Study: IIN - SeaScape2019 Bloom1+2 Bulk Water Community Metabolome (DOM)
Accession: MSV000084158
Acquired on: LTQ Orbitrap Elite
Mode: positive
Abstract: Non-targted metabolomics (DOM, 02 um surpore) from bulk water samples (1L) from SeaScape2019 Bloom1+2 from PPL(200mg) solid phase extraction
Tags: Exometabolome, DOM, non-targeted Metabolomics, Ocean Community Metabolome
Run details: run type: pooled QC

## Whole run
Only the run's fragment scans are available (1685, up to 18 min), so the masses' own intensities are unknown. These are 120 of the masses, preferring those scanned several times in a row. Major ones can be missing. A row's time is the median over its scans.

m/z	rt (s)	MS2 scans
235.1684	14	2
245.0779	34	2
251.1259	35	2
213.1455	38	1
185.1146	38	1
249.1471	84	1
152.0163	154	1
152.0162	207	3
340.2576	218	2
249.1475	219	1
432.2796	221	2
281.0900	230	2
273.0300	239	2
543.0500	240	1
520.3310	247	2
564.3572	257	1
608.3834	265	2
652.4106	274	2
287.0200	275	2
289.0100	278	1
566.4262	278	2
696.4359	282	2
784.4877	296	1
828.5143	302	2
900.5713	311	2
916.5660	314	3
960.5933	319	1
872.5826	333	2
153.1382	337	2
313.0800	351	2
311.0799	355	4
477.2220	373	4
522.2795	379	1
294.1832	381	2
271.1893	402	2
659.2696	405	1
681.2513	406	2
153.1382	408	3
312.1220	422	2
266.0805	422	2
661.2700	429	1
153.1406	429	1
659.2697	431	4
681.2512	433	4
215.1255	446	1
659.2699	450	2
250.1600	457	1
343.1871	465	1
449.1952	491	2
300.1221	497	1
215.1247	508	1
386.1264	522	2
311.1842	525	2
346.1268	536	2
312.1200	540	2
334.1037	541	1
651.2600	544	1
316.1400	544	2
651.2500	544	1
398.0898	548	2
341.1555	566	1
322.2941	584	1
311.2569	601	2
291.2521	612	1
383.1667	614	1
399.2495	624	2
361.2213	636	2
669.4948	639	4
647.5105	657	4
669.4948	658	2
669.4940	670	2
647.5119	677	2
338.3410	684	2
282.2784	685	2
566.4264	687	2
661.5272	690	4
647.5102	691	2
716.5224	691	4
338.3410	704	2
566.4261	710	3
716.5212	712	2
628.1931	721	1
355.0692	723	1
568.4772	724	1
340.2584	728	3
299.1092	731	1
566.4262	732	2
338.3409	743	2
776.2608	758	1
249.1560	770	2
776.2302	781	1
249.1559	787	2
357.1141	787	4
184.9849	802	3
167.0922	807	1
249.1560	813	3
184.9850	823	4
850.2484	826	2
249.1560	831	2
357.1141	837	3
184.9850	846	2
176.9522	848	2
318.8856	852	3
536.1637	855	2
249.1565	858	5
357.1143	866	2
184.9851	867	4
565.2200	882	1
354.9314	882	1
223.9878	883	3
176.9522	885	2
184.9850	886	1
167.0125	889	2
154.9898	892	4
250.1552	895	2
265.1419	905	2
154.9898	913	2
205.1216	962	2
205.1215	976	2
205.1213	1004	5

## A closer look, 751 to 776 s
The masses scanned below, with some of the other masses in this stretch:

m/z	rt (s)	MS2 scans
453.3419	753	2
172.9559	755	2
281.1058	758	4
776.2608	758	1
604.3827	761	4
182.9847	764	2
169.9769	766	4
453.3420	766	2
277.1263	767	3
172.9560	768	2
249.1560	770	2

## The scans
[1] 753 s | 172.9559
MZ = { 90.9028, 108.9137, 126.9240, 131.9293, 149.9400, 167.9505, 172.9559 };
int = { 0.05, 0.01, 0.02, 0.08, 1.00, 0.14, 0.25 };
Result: Reads as inorganic or metal-containing ion. (p = 0.80)

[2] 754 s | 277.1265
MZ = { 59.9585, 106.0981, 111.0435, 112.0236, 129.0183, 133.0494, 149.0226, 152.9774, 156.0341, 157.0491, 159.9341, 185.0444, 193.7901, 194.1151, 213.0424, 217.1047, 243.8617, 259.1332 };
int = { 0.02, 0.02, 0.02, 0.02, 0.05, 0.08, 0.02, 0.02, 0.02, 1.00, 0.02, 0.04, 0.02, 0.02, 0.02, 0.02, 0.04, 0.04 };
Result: Likely Triethyl citrate, CCOC(=O)CC(O)(CC(=O)OCC)C(=O)OCC or a close isomer (C12H20O7, [M+H]+). (p = 0.78). Likely class: Carboxylic acids and derivatives.
Peak assignments: 129.0183 = C5H5O4+ | 133.0494 = C5H9O4+ | 157.0491 = C7H9O4+
Ranked candidates for C12H20O7 [M+H]+: Triethyl citrate, CCOC(=O)CC(O)(CC(=O)OCC)C(=O)OCC (0.45) | none of these (0.55)

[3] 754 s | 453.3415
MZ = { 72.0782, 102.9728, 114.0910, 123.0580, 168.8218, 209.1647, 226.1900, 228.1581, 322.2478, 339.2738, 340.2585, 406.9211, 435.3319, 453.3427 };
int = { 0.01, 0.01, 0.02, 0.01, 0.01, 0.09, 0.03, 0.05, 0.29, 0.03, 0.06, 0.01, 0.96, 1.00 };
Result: [M+H]+ of C24H44N4O4; best candidate, uncertain: O=C1CCCCCNC(=O)CCCCCNC(=O)CCCCCNC(=O)CCCCCN1. (p = 0.52).
Peak assignments: 209.1647 = C12H21N2O+ | 228.1581 = C12H22NO3+ | 322.2478 = C18H32N3O2+ | 340.2585 = C18H34N3O3+ | 435.3319 = C24H43N4O3+ (H2O lost) | 453.3427 = C24H45N4O4+ precursor
Ranked candidates for C24H44N4O4 [M+H]+: O=C1CCCCCNC(=O)CCCCCNC(=O)CCCCCNC(=O)CCCCCN1 (0.52) | none of these (0.48)

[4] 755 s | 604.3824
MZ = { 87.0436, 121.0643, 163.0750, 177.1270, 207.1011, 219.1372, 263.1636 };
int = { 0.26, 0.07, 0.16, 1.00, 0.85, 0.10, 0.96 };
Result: Likely Cc1cc(CCC(=O)OCCOCCOCCOC(=O)CCc2cc(C)c(O)c(C(C)(C)C)c2)cc(C(C)(C)C)c1O (C34H50O8, [M+NH4]+). (p = 0.85). Likely class: Benzene and substituted derivatives.
Peak assignments: 87.0436 = C4H7O2+ | 121.0643 = C8H9O+ | 163.0750 = C10H11O2+ | 177.1270 = C12H17O+ from *Cc1cc(C)c(O)c(C(C)(C)C)c1 | 207.1011 = C12H15O3+ | 219.1372 = C14H19O2+ from *C(=O)CCc1cc(C)c(O)c(C(C)(C)C)c1 | 263.1636 = C16H23O3+ from *CCOC(=O)CCc1cc(C)c(O)c(C(C)(C)C)c1
Ranked candidates for C34H50O8 [M+NH4]+: Cc1cc(CCC(=O)OCCOCCOCCOC(=O)CCc2cc(C)c(O)c(C(C)(C)C)c2)cc(C(C)(C)C)c1O (0.85) | none of these (0.15)

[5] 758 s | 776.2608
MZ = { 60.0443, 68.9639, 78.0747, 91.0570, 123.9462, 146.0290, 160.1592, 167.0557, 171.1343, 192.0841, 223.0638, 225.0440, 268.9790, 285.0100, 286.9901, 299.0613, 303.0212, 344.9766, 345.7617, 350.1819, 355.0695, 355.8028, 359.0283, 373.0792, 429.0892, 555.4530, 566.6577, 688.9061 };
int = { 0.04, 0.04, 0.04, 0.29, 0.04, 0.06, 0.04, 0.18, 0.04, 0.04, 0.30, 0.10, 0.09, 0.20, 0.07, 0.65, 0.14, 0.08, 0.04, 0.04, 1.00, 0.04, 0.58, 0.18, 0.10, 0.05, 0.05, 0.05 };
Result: Reads as siloxane background ion. (p = 0.95)

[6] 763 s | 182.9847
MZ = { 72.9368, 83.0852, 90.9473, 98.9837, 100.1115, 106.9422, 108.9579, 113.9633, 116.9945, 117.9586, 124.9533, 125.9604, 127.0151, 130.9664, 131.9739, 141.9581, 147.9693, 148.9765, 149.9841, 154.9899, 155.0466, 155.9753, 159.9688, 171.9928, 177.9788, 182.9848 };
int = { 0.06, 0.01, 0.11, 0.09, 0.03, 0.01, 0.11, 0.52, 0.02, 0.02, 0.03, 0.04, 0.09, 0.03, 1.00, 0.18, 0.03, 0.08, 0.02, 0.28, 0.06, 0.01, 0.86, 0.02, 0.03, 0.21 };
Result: Reads as inorganic or metal-containing ion. (p = 0.80)

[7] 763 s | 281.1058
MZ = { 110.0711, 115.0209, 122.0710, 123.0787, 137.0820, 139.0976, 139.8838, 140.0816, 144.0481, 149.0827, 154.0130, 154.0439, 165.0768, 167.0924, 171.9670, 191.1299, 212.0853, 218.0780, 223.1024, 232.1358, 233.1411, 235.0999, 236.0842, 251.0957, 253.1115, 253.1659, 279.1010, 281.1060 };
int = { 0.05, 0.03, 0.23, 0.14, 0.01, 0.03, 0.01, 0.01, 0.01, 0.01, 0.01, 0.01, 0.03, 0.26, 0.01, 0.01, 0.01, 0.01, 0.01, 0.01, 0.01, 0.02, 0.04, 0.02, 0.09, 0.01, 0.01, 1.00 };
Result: Ion formula probably C12H17N4O2S+. (p = 0.53).
Peak assignments: 110.0711 = C5H8N3+ | 115.0209 = C5H7OS+ | 122.0710 = C6H8N3+ | 123.0787 = C6H9N3+• | 139.0976 = C6H11N4+ | 149.0827 = C7H9N4+ | 165.0768 = C7H9N4O+ | 167.0924 = C7H11N4O+ | 235.0999 = C11H15N4S+ (CH2O2 lost) | 236.0842 = C11H14N3OS+ (CH3NO lost) | 251.0957 = C11H15N4OS+ (CH2O lost) | 253.1115 = C11H17N4OS+ (CO lost)

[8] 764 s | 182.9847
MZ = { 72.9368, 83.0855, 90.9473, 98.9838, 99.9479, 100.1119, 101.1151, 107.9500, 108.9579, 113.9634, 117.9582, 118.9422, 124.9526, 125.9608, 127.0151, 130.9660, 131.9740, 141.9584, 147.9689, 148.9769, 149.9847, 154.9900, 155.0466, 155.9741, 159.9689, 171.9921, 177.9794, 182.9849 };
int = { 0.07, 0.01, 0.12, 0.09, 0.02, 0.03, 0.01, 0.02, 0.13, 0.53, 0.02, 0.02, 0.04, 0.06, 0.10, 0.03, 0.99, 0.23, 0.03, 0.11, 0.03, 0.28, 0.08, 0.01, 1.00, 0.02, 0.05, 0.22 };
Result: Reads as inorganic or metal-containing ion. (p = 0.80)

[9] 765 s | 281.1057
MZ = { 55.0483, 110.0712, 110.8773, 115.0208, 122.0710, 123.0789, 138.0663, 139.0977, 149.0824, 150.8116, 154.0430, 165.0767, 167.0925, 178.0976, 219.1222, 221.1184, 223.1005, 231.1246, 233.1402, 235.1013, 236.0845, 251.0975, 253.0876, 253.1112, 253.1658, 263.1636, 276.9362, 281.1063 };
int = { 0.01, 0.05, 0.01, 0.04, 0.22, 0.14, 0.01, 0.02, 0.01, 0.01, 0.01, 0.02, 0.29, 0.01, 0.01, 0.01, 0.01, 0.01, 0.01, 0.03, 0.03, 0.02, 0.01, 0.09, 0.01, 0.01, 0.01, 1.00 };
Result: Ion formula probably C12H17N4O2S+. (p = 0.53).
Peak assignments: 110.0712 = C5H8N3+ | 115.0208 = C5H7OS+ | 122.0710 = C6H8N3+ | 123.0789 = C6H9N3+• | 139.0977 = C6H11N4+ | 165.0767 = C7H9N4O+ | 167.0925 = C7H11N4O+ | 223.1005 = C10H15N4S+ (C2H2O2 lost) | 235.1013 = C11H15N4S+ (CH2O2 lost) | 236.0845 = C11H14N3OS+ (CH3NO lost) | 253.1112 = C11H17N4OS+ (CO lost) | 281.1063 = C12H17N4O2S+ precursor

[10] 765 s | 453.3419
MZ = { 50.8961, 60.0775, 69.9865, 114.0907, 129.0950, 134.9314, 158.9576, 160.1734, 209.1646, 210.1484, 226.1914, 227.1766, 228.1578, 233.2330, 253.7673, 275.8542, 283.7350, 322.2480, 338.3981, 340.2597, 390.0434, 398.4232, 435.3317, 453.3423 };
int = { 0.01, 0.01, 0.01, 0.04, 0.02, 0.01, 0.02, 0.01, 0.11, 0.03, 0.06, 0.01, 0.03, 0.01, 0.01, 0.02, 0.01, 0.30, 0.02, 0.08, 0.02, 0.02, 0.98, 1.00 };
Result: Likely formula C24H44N4O4 ([M+H]+, ion C24H45N4O4+). (p = 0.76).
Peak assignments: 114.0907 = C6H12NO+ | 209.1646 = C12H21N2O+ | 226.1914 = C12H24N3O+ | 322.2480 = C18H32N3O2+ | 340.2597 = C18H34N3O3+ | 435.3317 = C24H43N4O3+ (H2O lost) | 453.3423 = C24H45N4O4+ precursor
Ranked candidates for C24H44N4O4 [M+H]+: O=C1CCCCCNC(=O)CCCCCNC(=O)CCCCCNC(=O)CCCCCN1 (0.18) | CC1CCCC(=O)NCCCCCC(=O)NCCCCCC(=O)NCCCCCC(=O)N1 (in silico) (0.05) | none of these (0.77)

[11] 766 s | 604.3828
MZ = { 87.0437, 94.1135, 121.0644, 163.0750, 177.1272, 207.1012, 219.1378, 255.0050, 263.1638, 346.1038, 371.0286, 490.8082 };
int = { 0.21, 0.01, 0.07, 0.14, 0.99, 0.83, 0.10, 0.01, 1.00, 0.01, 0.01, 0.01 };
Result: Likely Cc1cc(CCC(=O)OCCOCCOCCOC(=O)CCc2cc(C)c(O)c(C(C)(C)C)c2)cc(C(C)(C)C)c1O (C34H50O8, [M+NH4]+). (p = 0.84). Likely class: Benzene and substituted derivatives.
Peak assignments: 87.0437 = C4H7O2+ | 121.0644 = C8H9O+ | 163.0750 = C10H11O2+ | 177.1272 = C12H17O+ from *Cc1cc(C)c(O)c(C(C)(C)C)c1 | 207.1012 = C12H15O3+ | 219.1378 = C14H19O2+ from *C(=O)CCc1cc(C)c(O)c(C(C)(C)C)c1 | 263.1638 = C16H23O3+ from *CCOC(=O)CCc1cc(C)c(O)c(C(C)(C)C)c1
Ranked candidates for C34H50O8 [M+NH4]+: Cc1cc(CCC(=O)OCCOCCOCCOC(=O)CCc2cc(C)c(O)c(C(C)(C)C)c2)cc(C(C)(C)C)c1O (0.84) | none of these (0.16)

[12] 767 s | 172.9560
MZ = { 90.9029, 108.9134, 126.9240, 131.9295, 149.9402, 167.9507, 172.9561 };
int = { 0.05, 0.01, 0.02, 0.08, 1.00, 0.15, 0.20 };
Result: Reads as inorganic or metal-containing ion. (p = 0.80)

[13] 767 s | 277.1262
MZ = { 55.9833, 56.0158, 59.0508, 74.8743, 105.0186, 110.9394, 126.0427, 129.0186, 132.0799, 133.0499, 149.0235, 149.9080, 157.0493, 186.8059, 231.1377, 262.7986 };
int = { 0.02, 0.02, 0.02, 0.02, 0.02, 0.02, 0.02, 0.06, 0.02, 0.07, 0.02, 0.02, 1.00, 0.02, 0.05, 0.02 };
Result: Likely Triethyl citrate, CCOC(=O)CC(O)(CC(=O)OCC)C(=O)OCC or a close isomer (C12H20O7, [M+H]+). (p = 0.79). Likely class: Carboxylic acids and derivatives.
Peak assignments: 129.0186 = C5H5O4+ | 133.0499 = C5H9O4+ | 157.0493 = C7H9O4+
Ranked candidates for C12H20O7 [M+H]+: Triethyl citrate, CCOC(=O)CC(O)(CC(=O)OCC)C(=O)OCC (0.45) | none of these (0.55)

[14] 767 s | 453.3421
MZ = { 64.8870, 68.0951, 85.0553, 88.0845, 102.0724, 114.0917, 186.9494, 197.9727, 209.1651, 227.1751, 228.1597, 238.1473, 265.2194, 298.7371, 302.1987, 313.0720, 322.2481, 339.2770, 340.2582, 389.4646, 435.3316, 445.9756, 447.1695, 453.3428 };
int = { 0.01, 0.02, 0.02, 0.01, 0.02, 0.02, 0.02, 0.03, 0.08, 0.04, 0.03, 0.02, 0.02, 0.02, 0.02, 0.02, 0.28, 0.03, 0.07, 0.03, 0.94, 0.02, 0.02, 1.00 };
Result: [M+H]+ of C24H44N4O4; best candidate, uncertain: O=C1CCCCCNC(=O)CCCCCNC(=O)CCCCCNC(=O)CCCCCN1. (p = 0.51).
Peak assignments: 209.1651 = C12H21N2O+ | 227.1751 = C12H23N2O2+ | 322.2481 = C18H32N3O2+ | 340.2582 = C18H34N3O3+ | 435.3316 = C24H43N4O3+ (H2O lost) | 453.3428 = C24H45N4O4+ precursor
Ranked candidates for C24H44N4O4 [M+H]+: O=C1CCCCCNC(=O)CCCCCNC(=O)CCCCCNC(=O)CCCCCN1 (0.51) | none of these (0.49)

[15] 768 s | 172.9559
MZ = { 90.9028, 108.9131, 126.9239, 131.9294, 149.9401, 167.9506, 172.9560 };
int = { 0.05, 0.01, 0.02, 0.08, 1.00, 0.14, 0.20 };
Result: Reads as inorganic or metal-containing ion. (p = 0.80)

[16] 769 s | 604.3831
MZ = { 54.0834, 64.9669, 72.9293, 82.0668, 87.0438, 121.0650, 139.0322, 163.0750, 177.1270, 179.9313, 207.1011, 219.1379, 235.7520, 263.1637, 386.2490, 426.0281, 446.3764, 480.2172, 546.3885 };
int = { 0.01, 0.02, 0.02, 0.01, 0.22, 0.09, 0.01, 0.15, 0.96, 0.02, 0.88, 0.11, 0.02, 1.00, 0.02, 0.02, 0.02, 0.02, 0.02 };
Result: Likely Cc1cc(CCC(=O)OCCOCCOCCOC(=O)CCc2cc(C)c(O)c(C(C)(C)C)c2)cc(C(C)(C)C)c1O (C34H50O8, [M+NH4]+). (p = 0.84). Likely class: Benzene and substituted derivatives.
Peak assignments: 87.0438 = C4H7O2+ | 121.0650 = C8H9O+ | 163.0750 = C10H11O2+ | 177.1270 = C12H17O+ from *Cc1cc(C)c(O)c(C(C)(C)C)c1 | 207.1011 = C12H15O3+ | 219.1379 = C14H19O2+ from *C(=O)CCc1cc(C)c(O)c(C(C)(C)C)c1 | 263.1637 = C16H23O3+ from *CCOC(=O)CCc1cc(C)c(O)c(C(C)(C)C)c1
Ranked candidates for C34H50O8 [M+NH4]+: Cc1cc(CCC(=O)OCCOCCOCCOC(=O)CCc2cc(C)c(O)c(C(C)(C)C)c2)cc(C(C)(C)C)c1O (0.84) | none of these (0.16)

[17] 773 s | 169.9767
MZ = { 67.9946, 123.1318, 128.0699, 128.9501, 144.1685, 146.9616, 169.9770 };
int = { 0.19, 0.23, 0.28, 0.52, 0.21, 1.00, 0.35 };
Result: Reads as inorganic or metal-containing ion. This scan alone may not settle the call. (p = 0.78)

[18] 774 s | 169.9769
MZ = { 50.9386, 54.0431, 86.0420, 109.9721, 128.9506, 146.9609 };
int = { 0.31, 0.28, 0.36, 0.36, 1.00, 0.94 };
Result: Reads as inorganic or metal-containing ion. (p = 0.80)

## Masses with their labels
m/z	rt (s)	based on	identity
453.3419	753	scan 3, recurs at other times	tentatively O=C1CCCCCNC(=O)CCCCCNC(=O)CCCCCNC(=O)CCCCCN1, C24H44N4O4 [M+H]+, usually a lab contaminant (perhaps background, or a peak's tail)
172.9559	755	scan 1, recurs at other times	probably an inorganic or metal-containing ion (perhaps background, or a peak's tail)
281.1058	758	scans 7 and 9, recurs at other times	tentatively C12H17N4O2S+ (perhaps background, or a peak's tail)
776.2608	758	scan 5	probably a siloxane background ion
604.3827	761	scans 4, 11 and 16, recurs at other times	likely Cc1cc(CCC(=O)OCCOCCOCCOC(=O)CCc2cc(C)c(O)c(C(C)(C)C)c2)cc(C(C)(C)C)c1O, C34H50O8 [M+NH4]+, usually a lab contaminant (perhaps background, or a peak's tail)
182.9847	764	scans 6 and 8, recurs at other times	probably an inorganic or metal-containing ion (perhaps background, or a peak's tail)
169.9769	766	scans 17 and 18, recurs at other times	probably an inorganic or metal-containing ion (perhaps background, or a peak's tail)
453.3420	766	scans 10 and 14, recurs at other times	tentatively O=C1CCCCCNC(=O)CCCCCNC(=O)CCCCCNC(=O)CCCCCN1, C24H44N4O4 [M+H]+, usually a lab contaminant (perhaps background, or a peak's tail)
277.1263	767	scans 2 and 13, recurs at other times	likely Triethyl citrate or an isomer, C12H20O7 [M+H]+, usually a lab contaminant (perhaps background, or a peak's tail)
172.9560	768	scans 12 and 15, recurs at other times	probably an inorganic or metal-containing ion (perhaps background, or a peak's tail)
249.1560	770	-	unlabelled